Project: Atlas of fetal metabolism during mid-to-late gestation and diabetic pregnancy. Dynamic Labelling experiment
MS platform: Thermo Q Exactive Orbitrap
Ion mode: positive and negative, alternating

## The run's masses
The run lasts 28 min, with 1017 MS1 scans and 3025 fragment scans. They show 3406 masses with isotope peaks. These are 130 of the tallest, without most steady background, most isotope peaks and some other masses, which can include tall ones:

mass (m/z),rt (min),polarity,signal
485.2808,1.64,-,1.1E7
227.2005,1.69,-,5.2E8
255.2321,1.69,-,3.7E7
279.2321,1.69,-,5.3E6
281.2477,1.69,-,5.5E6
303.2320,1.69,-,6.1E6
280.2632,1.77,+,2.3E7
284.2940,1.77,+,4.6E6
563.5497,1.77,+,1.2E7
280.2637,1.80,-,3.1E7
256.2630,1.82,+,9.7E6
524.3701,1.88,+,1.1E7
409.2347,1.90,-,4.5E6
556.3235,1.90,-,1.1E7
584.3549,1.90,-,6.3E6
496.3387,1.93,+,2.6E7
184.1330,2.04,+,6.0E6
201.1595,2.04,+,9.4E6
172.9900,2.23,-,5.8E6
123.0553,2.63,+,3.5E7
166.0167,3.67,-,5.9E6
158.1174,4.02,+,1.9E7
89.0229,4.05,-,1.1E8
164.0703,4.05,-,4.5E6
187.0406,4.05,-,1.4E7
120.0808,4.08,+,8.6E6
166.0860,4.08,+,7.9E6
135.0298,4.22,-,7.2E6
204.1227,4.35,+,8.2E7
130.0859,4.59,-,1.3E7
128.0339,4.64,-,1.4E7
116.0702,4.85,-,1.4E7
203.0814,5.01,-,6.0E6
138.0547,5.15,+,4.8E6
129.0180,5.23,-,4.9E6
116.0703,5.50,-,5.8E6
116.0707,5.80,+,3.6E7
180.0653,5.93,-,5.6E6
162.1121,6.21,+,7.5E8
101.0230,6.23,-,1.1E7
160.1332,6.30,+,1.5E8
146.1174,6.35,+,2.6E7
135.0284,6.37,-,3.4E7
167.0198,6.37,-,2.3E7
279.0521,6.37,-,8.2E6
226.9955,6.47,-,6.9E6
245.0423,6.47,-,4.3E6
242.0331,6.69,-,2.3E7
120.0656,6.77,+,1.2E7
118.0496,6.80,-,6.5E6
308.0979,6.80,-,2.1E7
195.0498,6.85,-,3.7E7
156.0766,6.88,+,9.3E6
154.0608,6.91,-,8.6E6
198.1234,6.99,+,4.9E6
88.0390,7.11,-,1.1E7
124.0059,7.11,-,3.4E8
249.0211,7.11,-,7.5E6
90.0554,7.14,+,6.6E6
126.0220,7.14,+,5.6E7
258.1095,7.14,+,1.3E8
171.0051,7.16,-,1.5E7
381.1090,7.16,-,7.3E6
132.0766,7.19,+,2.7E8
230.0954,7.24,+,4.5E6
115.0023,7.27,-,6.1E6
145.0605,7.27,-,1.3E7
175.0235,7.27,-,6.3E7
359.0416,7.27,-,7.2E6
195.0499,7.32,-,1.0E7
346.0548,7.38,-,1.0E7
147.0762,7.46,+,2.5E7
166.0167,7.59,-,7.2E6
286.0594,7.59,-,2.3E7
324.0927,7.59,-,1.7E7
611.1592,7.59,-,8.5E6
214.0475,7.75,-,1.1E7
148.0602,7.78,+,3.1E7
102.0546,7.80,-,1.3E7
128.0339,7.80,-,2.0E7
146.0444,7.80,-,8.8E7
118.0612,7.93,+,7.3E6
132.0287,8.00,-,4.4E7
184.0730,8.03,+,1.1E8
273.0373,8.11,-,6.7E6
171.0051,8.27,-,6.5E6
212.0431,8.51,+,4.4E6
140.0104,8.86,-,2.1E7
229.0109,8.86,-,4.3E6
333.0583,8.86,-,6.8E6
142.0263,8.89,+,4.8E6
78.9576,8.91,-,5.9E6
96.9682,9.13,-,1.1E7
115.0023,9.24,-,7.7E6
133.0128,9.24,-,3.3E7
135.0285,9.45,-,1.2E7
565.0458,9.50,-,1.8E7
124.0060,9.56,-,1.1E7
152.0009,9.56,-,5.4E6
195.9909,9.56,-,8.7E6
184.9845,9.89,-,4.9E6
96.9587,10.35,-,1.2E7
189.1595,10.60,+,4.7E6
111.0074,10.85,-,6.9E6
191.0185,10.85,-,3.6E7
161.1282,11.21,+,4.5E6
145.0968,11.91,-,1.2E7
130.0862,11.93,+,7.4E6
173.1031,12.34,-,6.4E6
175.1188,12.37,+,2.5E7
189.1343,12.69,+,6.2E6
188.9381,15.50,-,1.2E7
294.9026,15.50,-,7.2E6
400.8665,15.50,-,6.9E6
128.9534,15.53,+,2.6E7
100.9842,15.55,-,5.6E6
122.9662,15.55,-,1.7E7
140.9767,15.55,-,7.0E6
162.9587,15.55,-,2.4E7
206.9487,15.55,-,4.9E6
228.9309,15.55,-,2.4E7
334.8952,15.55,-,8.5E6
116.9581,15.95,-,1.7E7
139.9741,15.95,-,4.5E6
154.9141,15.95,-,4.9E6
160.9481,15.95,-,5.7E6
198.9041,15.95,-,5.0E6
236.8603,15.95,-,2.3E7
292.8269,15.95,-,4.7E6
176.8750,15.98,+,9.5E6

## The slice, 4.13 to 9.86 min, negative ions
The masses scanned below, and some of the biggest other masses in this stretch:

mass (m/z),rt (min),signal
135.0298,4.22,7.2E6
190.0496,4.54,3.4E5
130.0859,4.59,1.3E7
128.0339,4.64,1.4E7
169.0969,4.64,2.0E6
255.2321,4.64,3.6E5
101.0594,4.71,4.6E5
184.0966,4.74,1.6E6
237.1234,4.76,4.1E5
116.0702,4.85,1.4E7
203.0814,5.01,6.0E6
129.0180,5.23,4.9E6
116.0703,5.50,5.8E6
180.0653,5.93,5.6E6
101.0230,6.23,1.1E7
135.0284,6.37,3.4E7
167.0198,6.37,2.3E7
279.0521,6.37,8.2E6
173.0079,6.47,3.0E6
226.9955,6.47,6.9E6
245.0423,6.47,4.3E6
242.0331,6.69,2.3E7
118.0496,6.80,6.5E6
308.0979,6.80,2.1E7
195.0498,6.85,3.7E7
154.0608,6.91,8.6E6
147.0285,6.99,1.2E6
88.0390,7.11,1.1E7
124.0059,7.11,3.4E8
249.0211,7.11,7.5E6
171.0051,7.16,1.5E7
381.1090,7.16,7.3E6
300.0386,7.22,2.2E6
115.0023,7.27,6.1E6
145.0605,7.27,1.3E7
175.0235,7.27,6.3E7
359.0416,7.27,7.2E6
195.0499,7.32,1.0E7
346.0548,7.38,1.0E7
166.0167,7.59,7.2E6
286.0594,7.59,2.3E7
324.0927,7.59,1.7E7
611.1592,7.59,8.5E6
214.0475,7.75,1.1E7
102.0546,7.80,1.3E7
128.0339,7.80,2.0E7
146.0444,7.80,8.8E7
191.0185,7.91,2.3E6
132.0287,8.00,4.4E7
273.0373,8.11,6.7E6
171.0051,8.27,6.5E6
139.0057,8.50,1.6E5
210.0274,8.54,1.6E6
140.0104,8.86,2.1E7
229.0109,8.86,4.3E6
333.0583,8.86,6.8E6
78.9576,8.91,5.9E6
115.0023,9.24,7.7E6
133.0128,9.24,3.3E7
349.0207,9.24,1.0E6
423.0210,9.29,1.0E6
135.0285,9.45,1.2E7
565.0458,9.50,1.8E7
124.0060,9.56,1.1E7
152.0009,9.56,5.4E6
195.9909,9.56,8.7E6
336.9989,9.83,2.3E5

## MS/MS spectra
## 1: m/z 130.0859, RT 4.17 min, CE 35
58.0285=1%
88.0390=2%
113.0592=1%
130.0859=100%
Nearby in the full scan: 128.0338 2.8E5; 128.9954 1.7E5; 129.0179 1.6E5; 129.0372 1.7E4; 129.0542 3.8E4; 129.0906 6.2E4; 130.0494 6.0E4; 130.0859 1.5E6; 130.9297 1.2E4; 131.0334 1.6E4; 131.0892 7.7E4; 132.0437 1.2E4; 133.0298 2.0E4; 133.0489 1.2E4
The ion is C6H12NO2-.

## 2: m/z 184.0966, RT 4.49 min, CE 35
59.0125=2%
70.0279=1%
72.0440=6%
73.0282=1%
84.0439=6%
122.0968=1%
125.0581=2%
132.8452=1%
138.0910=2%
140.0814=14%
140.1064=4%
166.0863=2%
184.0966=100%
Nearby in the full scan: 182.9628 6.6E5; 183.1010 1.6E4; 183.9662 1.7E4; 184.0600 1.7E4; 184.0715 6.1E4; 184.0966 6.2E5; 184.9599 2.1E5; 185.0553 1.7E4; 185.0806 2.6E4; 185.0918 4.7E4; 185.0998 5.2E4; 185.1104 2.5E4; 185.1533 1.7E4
Neutral losses: H2O to 166.0863, CO2 to 140.1064, CH2O2 to 138.0910. Small ions: 122.0968 C8H12N-. No formula scored well. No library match.

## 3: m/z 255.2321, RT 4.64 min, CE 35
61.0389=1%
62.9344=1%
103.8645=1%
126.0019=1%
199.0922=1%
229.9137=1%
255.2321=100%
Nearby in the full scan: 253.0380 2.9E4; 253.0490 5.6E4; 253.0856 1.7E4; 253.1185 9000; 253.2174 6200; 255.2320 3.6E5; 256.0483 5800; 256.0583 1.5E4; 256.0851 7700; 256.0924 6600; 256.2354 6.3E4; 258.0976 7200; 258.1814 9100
Tentative composition C16H31O2-.

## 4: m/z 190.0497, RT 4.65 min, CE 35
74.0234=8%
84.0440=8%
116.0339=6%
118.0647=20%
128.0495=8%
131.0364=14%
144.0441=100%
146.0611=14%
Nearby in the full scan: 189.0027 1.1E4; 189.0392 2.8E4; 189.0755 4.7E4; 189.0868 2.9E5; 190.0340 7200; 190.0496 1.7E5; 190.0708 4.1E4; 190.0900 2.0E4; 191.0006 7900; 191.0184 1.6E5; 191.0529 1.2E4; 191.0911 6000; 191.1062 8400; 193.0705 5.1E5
The ion is C10H8NO3-.

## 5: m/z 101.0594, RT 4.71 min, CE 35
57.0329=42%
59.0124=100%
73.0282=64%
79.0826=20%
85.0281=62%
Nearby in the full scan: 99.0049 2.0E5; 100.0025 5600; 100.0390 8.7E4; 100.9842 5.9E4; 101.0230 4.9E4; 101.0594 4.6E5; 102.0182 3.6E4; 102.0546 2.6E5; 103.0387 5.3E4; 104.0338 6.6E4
Neutral losses: C2H4 to 73.0282, C3H6 to 59.0124. No formula scored well. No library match.

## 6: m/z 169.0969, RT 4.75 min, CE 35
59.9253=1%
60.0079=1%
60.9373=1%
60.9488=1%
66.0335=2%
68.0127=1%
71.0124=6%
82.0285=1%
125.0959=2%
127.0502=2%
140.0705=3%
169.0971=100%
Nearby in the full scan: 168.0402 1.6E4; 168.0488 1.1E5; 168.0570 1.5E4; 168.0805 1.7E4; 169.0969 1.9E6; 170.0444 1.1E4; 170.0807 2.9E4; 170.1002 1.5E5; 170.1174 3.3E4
Tentative composition C8H13N2O2-. The call may need more than this one scan.

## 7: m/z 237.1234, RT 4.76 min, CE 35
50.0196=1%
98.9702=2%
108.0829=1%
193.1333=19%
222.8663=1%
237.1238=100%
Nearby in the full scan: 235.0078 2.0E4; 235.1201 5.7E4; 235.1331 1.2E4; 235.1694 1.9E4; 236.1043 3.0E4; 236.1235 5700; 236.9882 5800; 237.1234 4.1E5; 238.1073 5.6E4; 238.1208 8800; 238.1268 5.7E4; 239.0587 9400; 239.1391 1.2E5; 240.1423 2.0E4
Tentative composition C12H17N2O3-. A better scan would help confirm this.

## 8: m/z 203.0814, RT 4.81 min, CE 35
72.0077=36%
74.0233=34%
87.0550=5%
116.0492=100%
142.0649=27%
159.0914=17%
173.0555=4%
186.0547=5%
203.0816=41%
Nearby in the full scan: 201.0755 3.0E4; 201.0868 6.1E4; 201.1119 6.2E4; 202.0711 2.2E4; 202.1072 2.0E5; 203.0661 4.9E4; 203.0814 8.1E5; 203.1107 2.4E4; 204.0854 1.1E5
Tentative composition C11H11N2O2-. The call may need more than this one scan.

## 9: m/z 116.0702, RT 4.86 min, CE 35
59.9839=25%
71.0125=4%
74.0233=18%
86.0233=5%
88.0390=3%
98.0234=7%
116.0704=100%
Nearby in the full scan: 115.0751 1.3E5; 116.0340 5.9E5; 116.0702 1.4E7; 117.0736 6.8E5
Neutral losses: C2H4 to 88.0390, C3H6 to 74.0233, C2H7N to 71.0125. No formula scored well. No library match.

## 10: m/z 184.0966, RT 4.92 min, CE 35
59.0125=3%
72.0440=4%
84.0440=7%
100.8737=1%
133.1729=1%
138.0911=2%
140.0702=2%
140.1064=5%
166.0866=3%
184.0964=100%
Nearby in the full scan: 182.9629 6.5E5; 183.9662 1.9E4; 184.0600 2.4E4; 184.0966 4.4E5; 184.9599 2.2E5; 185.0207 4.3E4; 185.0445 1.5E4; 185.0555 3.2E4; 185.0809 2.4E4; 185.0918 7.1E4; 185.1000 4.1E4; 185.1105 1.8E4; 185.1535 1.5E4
Neutral losses: H2O to 166.0866, CO2 to 140.1064, CH2O2 to 138.0911. No formula scored well. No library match.

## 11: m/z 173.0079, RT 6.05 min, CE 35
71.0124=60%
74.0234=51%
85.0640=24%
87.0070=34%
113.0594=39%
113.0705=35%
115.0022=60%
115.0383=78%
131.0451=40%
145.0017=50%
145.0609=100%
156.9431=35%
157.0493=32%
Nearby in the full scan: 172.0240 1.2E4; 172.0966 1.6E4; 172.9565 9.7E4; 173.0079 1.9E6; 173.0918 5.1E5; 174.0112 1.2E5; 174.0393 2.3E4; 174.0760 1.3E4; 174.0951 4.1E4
Tentative composition C6H5O6-. A better scan would help confirm this. Some main peaks are unassigned, so the spectrum may be mixed.

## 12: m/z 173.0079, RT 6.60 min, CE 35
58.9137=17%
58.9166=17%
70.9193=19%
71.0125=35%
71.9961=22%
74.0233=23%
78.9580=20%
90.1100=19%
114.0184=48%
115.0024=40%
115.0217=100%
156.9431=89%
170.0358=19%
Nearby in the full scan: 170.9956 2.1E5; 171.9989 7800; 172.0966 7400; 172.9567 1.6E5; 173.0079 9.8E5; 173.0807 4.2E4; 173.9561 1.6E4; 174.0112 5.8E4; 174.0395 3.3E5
The ion is C6H5O6-. A better scan would help confirm this. Some main peaks are unassigned, so the spectrum may be mixed.

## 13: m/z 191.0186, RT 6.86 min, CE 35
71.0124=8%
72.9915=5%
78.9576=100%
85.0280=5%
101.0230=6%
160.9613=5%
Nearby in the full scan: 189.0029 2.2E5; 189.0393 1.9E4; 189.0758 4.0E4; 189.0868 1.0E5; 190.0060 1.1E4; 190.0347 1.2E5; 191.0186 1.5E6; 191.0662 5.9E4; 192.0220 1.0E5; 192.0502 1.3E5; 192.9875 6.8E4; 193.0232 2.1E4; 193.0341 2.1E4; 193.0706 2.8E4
The ion is C6H7O7-. A better scan would help confirm this. Some main peaks are unassigned, so the spectrum may be mixed.

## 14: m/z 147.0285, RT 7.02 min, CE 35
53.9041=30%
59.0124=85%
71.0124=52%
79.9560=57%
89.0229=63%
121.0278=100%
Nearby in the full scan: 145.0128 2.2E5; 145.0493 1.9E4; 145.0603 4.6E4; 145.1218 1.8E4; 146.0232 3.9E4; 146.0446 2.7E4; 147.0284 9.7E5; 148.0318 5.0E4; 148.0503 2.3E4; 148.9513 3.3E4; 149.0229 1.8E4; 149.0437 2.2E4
The ion is C5H7O5-. A better scan would help confirm this.

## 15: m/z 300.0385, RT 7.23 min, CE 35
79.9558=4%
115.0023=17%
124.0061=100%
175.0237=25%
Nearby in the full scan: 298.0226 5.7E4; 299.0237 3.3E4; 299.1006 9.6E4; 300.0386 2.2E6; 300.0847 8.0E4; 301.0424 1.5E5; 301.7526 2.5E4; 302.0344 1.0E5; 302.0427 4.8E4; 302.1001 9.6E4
Neutral losses: C6H8O6 to 124.0061. Formula candidates: C10H11N3O6P-, score 0.22. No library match.

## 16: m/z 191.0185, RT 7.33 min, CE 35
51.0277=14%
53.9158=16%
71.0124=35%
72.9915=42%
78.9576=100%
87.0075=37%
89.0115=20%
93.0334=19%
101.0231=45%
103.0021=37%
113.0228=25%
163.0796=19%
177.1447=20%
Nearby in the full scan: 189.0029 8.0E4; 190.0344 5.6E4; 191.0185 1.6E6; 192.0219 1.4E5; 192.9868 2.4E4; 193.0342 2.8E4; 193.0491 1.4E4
The ion is C6H7O7-. A better scan would help confirm this. Some main peaks are unassigned, so the spectrum may be mixed.

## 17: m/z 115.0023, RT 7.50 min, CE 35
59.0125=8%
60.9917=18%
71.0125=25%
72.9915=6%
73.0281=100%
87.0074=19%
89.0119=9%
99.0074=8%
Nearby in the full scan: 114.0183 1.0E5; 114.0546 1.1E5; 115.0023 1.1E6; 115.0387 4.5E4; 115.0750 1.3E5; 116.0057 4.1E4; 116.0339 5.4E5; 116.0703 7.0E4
Tentative composition C4H3O4-. Some main peaks are unassigned, so the spectrum may be mixed.

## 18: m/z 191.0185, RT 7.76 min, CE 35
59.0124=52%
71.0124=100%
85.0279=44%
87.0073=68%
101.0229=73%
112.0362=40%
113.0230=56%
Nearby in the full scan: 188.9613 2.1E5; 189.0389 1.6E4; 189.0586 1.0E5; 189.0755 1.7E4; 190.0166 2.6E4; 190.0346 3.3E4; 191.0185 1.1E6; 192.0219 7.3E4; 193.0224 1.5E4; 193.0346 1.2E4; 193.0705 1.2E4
Tentative composition C6H7O7-. A better scan would help confirm this.

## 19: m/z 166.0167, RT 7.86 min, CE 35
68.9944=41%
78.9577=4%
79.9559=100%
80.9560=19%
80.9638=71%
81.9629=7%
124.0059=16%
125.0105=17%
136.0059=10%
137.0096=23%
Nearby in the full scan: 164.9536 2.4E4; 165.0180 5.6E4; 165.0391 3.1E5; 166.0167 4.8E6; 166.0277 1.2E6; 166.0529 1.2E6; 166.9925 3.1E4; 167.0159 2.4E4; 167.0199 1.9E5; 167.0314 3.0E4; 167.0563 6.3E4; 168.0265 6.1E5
Neutral losses: CH2O to 136.0059, C2H2O to 124.0059. No formula scored well. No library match.

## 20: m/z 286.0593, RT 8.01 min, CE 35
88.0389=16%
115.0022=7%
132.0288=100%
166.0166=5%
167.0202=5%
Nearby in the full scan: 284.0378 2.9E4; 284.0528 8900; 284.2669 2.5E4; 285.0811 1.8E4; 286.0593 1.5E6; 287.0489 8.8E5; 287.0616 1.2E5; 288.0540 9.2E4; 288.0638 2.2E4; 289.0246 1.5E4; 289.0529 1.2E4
Tentative composition C8H16NO8S-. A better scan would help confirm this.

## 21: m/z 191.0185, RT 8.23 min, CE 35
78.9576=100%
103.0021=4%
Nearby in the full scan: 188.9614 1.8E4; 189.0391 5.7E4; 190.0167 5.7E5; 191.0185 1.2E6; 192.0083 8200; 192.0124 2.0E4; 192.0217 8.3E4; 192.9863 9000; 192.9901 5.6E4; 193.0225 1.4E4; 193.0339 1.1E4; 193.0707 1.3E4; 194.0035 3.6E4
The ion is C6H7O7-. A better scan would help confirm this. Some main peaks are unassigned, so the spectrum may be mixed.

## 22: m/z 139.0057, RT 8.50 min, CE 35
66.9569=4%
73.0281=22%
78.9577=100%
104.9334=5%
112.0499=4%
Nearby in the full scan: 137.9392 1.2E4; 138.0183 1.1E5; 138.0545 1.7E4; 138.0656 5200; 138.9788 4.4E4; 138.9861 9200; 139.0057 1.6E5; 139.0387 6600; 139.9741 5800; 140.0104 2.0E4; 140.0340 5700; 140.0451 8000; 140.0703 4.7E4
Reads as inorganic or metal-containing ion. Confidence 0.65.

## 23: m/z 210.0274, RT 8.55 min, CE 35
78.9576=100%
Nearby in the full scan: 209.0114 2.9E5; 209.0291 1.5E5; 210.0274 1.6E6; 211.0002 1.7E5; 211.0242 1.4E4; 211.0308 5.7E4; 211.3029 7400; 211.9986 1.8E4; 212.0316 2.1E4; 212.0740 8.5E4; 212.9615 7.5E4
Tentative composition C4H9N3O5P-. The call may need more than this one scan.

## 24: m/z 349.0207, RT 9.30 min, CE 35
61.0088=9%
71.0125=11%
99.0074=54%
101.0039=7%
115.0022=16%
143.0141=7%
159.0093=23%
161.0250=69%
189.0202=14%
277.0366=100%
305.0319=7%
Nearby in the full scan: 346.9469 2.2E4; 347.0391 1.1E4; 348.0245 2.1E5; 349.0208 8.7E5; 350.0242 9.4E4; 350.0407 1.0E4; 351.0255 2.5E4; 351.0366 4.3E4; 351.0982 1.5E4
No formula scored well. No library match.

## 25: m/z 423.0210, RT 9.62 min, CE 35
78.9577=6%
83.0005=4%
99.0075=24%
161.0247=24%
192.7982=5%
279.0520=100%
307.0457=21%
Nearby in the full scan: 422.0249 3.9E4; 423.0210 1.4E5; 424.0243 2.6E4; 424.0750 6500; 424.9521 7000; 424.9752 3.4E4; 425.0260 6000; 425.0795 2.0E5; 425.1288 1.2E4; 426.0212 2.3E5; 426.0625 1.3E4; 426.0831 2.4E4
Formula candidates: C17H17BrClN4O2-, score 0.16. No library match.

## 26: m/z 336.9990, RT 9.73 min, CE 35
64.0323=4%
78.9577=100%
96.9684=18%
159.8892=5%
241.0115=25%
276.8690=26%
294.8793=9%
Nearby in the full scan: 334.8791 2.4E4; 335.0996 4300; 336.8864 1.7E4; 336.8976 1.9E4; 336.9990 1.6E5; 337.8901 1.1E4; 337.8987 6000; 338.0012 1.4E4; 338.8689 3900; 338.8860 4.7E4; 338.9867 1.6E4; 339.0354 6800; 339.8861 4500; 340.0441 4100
Reads as inorganic or metal-containing ion. Confidence 0.80.

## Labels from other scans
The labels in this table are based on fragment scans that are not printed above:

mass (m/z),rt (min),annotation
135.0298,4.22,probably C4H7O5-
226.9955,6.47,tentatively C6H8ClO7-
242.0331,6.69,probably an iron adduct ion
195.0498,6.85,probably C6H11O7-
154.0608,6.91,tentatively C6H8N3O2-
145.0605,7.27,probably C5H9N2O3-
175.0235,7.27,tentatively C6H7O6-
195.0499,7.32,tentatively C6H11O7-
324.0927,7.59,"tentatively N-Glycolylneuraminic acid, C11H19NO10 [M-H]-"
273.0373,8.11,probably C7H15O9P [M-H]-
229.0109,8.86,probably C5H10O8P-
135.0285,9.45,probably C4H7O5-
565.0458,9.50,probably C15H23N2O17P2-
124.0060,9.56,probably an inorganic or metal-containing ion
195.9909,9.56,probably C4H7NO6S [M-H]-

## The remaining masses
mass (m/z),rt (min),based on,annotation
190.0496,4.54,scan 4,probably C10H8NO3-
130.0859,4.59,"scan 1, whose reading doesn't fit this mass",unknown
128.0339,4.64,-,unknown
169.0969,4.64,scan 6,tentatively C8H13N2O2-
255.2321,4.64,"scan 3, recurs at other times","tentatively C16H31O2- (perhaps background, or a peak's tail)"
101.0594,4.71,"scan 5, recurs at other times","unknown (perhaps background, or a peak's tail)"
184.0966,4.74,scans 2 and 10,unknown
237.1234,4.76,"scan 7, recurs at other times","tentatively C12H17N2O3- (perhaps background, or a peak's tail)"
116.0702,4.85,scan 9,unknown
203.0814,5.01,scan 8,tentatively C11H11N2O2-
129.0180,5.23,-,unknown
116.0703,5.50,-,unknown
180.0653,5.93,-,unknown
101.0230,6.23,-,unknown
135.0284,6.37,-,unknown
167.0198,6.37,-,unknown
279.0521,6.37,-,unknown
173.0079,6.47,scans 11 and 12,tentatively C6H5O6- (the spectrum may be mixed)
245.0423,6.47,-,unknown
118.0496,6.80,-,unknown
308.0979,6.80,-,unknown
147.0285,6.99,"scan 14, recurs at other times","probably C5H7O5- (perhaps background, or a peak's tail)"
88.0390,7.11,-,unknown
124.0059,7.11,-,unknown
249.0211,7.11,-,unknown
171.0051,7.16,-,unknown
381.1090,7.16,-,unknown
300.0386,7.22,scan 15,unknown
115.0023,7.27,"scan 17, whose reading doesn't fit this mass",unknown
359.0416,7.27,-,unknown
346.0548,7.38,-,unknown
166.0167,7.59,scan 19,unknown
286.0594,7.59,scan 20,tentatively C8H16NO8S-
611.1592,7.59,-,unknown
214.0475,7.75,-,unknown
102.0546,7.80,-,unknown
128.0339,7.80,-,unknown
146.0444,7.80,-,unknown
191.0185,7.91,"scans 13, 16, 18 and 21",probably C6H7O7- (the spectrum may be mixed)
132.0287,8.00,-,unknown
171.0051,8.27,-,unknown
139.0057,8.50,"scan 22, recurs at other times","probably an inorganic or metal-containing ion (perhaps background, or a peak's tail)"
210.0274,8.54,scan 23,tentatively C4H9N3O5P-
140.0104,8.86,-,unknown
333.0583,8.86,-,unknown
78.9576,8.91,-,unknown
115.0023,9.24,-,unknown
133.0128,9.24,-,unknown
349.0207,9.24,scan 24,unknown
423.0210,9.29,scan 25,unknown
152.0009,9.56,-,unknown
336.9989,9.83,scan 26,probably an inorganic or metal-containing ion